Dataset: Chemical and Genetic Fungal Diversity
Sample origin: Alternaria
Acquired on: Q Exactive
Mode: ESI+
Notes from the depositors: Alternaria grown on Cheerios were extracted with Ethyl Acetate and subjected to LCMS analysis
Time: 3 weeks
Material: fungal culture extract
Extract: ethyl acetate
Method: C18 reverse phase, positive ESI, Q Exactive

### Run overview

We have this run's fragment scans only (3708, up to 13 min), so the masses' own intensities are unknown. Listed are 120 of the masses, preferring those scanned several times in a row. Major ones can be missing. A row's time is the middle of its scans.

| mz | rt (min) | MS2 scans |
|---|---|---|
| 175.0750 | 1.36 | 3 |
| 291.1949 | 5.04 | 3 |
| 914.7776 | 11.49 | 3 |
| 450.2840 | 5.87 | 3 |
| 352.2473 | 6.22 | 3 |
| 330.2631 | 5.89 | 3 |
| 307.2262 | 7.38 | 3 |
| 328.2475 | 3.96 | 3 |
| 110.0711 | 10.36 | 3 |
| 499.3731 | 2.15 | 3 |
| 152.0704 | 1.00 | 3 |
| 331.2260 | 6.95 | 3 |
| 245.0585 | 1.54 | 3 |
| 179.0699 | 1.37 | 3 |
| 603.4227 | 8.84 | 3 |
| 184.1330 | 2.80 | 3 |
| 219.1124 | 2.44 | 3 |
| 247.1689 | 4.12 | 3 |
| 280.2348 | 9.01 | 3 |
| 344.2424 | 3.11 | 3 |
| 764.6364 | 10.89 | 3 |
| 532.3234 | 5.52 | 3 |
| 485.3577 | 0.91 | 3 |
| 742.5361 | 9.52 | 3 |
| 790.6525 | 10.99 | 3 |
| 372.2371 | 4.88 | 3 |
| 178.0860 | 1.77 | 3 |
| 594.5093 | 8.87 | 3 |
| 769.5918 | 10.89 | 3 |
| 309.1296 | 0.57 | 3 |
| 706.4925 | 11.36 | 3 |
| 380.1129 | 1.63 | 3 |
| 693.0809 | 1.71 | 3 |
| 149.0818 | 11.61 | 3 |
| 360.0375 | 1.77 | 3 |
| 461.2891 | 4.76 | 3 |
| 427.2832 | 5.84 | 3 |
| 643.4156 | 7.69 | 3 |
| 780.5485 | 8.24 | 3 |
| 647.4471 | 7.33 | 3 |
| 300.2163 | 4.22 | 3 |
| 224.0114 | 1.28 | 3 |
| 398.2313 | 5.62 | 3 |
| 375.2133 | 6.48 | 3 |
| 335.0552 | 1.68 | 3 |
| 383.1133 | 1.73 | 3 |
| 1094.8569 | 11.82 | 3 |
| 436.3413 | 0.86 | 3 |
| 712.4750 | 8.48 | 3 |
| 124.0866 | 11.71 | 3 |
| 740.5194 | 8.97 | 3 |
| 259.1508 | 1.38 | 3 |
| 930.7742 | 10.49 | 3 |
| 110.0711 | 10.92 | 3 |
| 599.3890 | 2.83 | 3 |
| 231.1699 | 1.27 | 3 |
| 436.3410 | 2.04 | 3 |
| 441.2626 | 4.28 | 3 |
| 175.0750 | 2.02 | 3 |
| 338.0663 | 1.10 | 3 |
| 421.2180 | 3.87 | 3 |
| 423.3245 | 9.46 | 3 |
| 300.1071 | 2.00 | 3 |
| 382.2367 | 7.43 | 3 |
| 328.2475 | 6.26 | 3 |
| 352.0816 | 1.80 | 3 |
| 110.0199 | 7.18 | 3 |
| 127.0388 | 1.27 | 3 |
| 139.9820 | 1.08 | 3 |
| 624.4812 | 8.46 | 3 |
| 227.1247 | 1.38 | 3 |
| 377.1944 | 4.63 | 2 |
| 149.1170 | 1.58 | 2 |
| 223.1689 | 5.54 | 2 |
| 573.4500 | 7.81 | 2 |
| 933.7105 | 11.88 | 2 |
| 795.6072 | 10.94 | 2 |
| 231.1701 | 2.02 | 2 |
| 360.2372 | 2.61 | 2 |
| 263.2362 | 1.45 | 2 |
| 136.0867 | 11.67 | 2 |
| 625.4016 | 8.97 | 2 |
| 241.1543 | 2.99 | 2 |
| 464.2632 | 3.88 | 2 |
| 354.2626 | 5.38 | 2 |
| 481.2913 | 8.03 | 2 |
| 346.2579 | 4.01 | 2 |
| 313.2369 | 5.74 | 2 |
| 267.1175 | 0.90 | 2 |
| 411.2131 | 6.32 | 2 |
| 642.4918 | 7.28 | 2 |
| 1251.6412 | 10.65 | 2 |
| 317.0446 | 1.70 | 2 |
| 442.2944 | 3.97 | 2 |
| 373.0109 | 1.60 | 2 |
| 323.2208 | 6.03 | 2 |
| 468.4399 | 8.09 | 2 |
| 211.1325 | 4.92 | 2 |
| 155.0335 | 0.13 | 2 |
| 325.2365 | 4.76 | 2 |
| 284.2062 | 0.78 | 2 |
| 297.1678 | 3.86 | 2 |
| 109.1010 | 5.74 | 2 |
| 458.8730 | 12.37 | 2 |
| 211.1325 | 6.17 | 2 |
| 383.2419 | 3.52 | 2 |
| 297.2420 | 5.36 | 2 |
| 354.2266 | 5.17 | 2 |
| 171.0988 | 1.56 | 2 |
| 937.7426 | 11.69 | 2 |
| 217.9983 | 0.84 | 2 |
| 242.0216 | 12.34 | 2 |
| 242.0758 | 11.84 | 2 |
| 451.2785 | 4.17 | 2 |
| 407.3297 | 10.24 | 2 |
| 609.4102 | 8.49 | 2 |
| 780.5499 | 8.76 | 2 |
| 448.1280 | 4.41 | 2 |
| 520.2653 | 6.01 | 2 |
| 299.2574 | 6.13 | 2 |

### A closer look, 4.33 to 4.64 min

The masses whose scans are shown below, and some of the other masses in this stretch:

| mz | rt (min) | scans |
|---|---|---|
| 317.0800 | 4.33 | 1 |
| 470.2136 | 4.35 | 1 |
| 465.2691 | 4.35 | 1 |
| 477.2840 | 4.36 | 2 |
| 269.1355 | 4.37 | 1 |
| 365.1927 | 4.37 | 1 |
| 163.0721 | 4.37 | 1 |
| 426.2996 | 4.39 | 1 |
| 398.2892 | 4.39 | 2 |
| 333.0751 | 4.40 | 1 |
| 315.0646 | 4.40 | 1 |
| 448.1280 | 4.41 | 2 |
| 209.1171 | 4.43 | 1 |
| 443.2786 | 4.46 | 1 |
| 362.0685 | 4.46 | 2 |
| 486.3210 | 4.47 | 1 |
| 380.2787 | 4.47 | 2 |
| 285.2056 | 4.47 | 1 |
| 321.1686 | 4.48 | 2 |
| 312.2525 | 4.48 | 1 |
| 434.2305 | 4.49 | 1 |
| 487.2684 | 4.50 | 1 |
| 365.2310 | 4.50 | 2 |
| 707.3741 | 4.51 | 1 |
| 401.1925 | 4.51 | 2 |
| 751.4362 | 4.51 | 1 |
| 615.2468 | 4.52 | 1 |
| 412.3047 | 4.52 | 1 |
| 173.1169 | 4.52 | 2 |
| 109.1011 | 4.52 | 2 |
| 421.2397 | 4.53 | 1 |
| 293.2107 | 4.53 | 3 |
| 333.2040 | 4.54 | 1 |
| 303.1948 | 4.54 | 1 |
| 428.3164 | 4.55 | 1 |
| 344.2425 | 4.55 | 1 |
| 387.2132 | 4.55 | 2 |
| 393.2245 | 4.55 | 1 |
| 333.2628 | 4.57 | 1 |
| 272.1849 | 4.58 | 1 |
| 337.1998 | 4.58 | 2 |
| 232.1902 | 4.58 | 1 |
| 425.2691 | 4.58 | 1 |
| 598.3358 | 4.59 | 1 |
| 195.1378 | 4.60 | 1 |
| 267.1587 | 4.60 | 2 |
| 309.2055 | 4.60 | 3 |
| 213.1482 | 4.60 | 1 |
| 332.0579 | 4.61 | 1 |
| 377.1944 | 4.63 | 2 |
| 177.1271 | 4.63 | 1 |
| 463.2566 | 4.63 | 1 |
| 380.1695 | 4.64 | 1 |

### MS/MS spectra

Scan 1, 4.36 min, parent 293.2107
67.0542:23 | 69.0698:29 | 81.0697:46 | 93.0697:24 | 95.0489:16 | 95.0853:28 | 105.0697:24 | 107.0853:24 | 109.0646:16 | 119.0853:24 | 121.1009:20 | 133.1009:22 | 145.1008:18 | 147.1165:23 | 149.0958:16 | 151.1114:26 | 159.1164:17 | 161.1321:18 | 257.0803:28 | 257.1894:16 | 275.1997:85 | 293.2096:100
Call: Assigned ions: 275.1997 C18H27O2+, 151.1114 C10H15O+, 107.0853 C8H11+, 95.0853 C7H11+, 81.0697 C6H9+, 69.0698 C5H9+. The ion is C18H29O3+.

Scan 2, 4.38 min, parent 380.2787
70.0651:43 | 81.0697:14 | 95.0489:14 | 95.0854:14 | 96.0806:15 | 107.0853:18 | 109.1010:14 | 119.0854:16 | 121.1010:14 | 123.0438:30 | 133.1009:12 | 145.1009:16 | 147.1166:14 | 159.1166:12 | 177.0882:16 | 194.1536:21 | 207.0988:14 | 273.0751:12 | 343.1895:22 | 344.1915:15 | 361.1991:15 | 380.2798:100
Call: Assigned product ions: 123.0438 C7H7O2+, 70.0651 C4H8N+. The ion is C22H38NO4+.

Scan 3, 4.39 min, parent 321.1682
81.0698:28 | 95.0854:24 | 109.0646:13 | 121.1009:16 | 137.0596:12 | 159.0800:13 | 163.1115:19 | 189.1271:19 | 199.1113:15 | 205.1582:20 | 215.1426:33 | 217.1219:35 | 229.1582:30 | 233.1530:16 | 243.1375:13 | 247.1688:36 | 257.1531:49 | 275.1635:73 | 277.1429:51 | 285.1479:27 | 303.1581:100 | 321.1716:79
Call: Assigned product ions: 303.1581 C18H23O4+, 275.1635 C17H23O3+. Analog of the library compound (CC(C(=O)O)=C1CCC2(C)CCC(=O)C(C)C2C1=O); mass difference +56.0262, +C3H4O. (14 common, 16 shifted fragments) Ion C18H25O5+, neutral C18H24O5. The scaffold is a hypothesis.

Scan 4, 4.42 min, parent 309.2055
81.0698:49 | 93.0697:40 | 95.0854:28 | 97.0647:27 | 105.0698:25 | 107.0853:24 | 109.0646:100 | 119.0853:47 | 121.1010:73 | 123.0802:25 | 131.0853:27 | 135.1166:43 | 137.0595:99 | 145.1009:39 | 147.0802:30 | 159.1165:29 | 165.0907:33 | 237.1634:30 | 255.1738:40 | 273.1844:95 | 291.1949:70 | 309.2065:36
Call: Fragment formulas: 273.1844 C18H25O2+, 137.0595 C8H9O2+, 109.0646 C7H9O+. The ion is C18H29O4+.

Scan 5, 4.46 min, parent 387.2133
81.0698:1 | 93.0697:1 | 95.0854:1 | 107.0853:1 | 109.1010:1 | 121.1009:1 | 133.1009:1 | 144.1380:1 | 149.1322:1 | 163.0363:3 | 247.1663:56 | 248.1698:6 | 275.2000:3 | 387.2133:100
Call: Likely formula C21H32O5 ([M+Na]+, ion C21H32NaO5+).
Chance of each structure for C21H32O5 [M+Na]+:
Talarolutin B, CC1CC(=O)C2=C(O1)OC1(C)CCC3C(C)(C)C(O)CC(O)C3(C)C1C2 22%
Tricycloalternarene 6a, CC(CCC(O)C(C)(C)O)C1=CCC2(C)OC3=C(CC12)C(=O)CCC3O 11%
Tricycloalternarene E, CC(CO)CCCC(C)C1=CCC2(C)OC3=C(CC12O)C(=O)C(O)CC3 11%
Tricycloalternarene 6b, CC(CCC(O)C(C)(C)O)C1=CCC2(C)OC3=C(CC12)C(=O)C(O)CC3 8%
none of these 48%

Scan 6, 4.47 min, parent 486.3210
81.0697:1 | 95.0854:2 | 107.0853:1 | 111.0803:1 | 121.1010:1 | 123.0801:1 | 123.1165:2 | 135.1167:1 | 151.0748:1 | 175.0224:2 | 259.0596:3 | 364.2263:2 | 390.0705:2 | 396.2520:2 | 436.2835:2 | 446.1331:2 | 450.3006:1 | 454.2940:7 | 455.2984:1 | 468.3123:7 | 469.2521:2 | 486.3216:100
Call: Assigned ions: 454.2940 C28H40NO4+, 259.0596 C14H11O5+. The ion is C29H44NO5+.
Chance of each structure for C29H43NO5 [M+H]+:
CC12CCC3C(CCC4(O)CC(O)CCC34C=NC3CCCCC3)C1(O)CCC2C1=CC(=O)OC1 31%
none of these 69%

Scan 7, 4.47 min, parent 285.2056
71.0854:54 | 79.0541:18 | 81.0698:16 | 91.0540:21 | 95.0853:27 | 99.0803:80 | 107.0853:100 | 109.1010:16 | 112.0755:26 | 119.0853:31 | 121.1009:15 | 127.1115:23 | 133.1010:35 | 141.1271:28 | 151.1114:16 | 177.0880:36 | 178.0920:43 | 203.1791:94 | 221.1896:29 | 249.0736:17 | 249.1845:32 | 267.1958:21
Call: Assigned product ions: 203.1791 C15H23+, 107.0853 C8H11+, 99.0803 C6H11O+, 71.0854 C5H11+. Likely formula C16H28O4 ([M+H]+, ion C16H29O4+).

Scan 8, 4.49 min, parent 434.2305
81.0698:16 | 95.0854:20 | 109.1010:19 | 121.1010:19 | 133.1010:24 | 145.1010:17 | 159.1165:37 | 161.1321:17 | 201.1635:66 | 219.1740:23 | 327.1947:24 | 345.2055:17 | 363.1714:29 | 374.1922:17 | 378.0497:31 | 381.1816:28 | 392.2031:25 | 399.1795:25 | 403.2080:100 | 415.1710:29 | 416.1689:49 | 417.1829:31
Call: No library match. No confident formula. By mass alone: 161.1321 C12H17+, 159.1165 C12H15+, 145.1010 C11H13+, 109.1010 C8H13+, 95.0854 C7H11+.

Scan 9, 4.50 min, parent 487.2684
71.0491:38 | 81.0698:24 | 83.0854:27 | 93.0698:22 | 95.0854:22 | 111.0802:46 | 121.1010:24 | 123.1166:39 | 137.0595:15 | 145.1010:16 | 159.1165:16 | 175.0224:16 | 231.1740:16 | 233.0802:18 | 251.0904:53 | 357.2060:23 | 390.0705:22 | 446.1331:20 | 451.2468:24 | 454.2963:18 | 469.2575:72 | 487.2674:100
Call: Assigned ions: 469.2575 C28H37O6+, 251.0904 C13H15O5+, 123.1166 C9H15+, 111.0802 C7H11O+, 83.0854 C6H11+, 71.0491 C4H7O+. The ion is C28H39O7+.

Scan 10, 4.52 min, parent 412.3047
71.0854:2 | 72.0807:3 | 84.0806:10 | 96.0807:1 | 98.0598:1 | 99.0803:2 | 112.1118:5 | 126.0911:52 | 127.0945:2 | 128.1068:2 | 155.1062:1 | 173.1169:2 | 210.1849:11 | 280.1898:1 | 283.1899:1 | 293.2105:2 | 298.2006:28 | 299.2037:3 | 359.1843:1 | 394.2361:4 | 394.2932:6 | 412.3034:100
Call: Assigned ions: 298.2006 C16H28NO4+, 126.0911 C7H12NO+. Ion formula probably C23H42NO5+.

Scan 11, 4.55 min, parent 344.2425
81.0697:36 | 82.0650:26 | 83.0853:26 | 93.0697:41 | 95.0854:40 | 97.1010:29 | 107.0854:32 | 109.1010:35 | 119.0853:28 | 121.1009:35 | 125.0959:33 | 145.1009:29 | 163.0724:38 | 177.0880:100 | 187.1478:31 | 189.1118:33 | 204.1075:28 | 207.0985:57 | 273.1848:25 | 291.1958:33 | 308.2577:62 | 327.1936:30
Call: Ion formula probably C18H34NO5+. A better scan would help confirm this.

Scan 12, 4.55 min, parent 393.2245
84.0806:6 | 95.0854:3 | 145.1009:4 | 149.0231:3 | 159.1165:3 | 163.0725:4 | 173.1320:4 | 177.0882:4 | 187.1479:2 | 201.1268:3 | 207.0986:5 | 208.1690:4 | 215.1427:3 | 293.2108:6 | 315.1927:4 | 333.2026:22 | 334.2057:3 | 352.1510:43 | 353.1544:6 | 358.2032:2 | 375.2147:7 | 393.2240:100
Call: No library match. No confident formula. Neutral losses: H2O to 375.2147, C2H4O2 to 333.2026. By mass alone: 173.1320 C13H17+, 159.1165 C12H15+, 145.1009 C11H13+, 95.0854 C7H11+, 84.0806 C5H10N+.

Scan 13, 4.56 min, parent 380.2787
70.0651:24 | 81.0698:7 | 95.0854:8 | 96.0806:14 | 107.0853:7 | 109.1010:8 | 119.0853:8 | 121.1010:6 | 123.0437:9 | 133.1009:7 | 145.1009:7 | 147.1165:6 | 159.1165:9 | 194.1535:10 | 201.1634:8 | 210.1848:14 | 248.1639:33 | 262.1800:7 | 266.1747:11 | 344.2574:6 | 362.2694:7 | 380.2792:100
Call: Fragments: 248.1639 C15H22NO2+, 210.1848 C13H24NO+, 70.0651 C4H8N+. Likely formula C22H37NO4 ([M+H]+, ion C22H38NO4+).

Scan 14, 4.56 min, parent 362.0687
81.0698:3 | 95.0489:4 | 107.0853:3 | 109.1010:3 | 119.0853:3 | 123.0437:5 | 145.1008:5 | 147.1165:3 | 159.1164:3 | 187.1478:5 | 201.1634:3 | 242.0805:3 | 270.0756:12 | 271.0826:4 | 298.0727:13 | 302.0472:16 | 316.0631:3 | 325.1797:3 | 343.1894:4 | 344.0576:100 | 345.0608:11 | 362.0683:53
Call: Assigned ions: 344.0576 C17H14NO5S+, 302.0472 C15H12NO4S+, 270.0756 C15H12NO4+. Likely formula C17H15NO6S ([M+H]+, ion C17H16NO6S+).

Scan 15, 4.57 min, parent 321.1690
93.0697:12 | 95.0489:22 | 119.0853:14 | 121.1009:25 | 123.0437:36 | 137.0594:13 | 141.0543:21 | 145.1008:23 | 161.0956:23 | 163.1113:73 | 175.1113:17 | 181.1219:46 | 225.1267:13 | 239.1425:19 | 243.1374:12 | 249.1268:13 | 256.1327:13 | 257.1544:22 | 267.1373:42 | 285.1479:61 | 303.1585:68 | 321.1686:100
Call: Fragments: 303.1585 C18H23O4+, 285.1479 C18H21O3+, 163.1113 C11H15O+. Likely formula C18H24O5 ([M+H]+, ion C18H25O5+).
Chance of each structure for C18H24O5 [M+H]+:
CC12CCC3C(CCC4(O)C(O)C(=O)C=CC34O)C1CCC2=O 4%
Tricycloalternarene L, CC(CCC(=O)O)C1=CCC2(C)OC3=C(CC12)C(=O)CCC3O 3%
Tricycloalternarene a, CC(CCC(=O)O)C1=CCC2(C)OC3=C(CC12)C(=O)C(O)CC3 3%
none of these 90%

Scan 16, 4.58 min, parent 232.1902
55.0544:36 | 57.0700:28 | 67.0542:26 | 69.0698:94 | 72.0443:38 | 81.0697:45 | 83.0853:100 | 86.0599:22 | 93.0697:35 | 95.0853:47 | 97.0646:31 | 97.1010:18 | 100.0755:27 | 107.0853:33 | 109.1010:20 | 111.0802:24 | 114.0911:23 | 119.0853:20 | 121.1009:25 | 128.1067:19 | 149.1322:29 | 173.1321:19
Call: Peaks explained: 95.0853 C7H11+, 83.0853 C6H11+, 69.0698 C5H9+. The ion is C12H26NO3+.

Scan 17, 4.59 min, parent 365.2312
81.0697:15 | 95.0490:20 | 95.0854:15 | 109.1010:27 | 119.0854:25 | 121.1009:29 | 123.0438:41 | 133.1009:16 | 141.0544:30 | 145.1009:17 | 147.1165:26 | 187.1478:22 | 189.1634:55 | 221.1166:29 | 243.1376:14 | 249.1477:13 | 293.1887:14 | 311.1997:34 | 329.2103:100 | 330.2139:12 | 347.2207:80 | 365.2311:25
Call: Peaks explained: 347.2207 C21H31O4+, 329.2103 C21H29O3+, 189.1634 C14H21+, 123.0438 C7H7O2+. The ion is C21H33O5+.

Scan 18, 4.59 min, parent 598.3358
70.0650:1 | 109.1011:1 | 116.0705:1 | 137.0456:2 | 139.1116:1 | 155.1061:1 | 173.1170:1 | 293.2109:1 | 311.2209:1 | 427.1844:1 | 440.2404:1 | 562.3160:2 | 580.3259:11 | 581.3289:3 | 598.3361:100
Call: C34H48NO8+ fits the precursor's mass; [M+H]+ of C34H47NO8. Structure not assigned.

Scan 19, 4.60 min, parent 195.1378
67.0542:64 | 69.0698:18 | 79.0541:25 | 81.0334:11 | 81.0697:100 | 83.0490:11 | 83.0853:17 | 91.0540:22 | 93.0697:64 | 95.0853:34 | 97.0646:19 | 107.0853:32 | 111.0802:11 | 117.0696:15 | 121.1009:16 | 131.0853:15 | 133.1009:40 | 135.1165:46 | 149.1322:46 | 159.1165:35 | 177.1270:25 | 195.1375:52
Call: Assigned ions: 159.1165 C12H15+, 149.1322 C11H17+, 135.1165 C10H15+, 93.0697 C7H9+, 81.0697 C6H9+, 67.0542 C5H7+. The ion is C12H19O2+.

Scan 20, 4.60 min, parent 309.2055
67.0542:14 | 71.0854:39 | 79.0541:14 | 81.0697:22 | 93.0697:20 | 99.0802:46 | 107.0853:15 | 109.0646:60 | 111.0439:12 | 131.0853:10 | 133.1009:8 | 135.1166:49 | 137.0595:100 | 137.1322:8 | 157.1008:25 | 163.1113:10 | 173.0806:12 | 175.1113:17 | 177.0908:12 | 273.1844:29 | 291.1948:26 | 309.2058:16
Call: Assigned ions: 137.0595 C8H9O2+, 135.1166 C10H15+, 109.0646 C7H9O+. The ion is C18H29O4+.

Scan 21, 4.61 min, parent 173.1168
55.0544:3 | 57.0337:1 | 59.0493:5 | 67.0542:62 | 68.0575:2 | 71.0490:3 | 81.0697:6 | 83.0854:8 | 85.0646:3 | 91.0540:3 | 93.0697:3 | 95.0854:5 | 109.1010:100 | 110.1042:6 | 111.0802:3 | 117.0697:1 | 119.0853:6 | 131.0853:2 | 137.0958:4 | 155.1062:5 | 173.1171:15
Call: Peaks explained: 119.0853 C9H11+, 109.1010 C8H13+, 83.0854 C6H11+, 81.0697 C6H9+, 67.0542 C5H7+, 59.0493 C3H7O+. The ion is C9H17O3+.

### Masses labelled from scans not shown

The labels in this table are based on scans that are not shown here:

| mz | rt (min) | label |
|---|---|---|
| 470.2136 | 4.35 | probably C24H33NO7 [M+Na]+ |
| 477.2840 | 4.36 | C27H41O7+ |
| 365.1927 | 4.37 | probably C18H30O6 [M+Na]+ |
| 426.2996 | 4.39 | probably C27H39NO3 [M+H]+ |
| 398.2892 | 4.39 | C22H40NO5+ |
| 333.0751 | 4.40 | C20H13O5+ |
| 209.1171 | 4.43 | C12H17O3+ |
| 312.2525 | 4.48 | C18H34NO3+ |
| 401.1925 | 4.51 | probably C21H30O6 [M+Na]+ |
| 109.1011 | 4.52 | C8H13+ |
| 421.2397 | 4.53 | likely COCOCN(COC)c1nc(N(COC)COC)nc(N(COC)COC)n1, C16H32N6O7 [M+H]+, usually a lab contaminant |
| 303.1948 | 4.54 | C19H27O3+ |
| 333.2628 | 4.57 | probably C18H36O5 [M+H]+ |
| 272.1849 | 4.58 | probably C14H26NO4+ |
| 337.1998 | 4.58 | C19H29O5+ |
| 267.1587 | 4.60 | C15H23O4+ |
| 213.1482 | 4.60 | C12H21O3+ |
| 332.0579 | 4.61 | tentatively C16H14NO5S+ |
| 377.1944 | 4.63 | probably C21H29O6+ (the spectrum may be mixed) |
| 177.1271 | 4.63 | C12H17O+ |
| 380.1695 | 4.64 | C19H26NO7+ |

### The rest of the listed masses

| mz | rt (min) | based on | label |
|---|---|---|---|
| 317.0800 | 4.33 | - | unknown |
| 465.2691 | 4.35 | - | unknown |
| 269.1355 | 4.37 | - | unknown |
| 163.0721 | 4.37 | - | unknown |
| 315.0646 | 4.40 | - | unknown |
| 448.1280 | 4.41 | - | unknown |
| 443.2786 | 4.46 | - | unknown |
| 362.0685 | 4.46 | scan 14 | probably C17H15NO6S [M+H]+ |
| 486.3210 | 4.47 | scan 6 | C29H44NO5+ |
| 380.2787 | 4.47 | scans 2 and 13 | probably C22H37NO4 [M+H]+ |
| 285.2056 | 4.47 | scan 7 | probably C16H28O4 [M+H]+ |
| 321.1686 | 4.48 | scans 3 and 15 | probably C18H24O5 [M+H]+ |
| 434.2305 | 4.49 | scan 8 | unknown |
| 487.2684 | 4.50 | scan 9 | C28H39O7+ |
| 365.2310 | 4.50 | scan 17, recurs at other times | C21H33O5+ (perhaps background, or a peak's tail) |
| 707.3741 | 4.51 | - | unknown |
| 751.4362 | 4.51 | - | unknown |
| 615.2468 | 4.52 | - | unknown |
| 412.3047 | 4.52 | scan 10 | tentatively C23H42NO5+ |
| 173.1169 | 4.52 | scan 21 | C9H17O3+ |
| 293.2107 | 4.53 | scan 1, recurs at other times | C18H29O3+ (perhaps background, or a peak's tail) |
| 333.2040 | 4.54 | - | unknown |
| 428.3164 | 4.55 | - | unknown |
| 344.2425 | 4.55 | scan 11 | tentatively C18H34NO5+ |
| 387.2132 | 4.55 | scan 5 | probably C21H32O5 [M+Na]+ |
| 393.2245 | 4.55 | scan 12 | unknown |
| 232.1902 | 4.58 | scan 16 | C12H26NO3+ |
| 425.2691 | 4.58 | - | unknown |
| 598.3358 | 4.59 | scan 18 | probably C34H47NO8 [M+H]+ |
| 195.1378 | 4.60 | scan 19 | C12H19O2+ |
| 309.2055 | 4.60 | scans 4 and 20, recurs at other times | C18H29O4+ (perhaps background, or a peak's tail) |
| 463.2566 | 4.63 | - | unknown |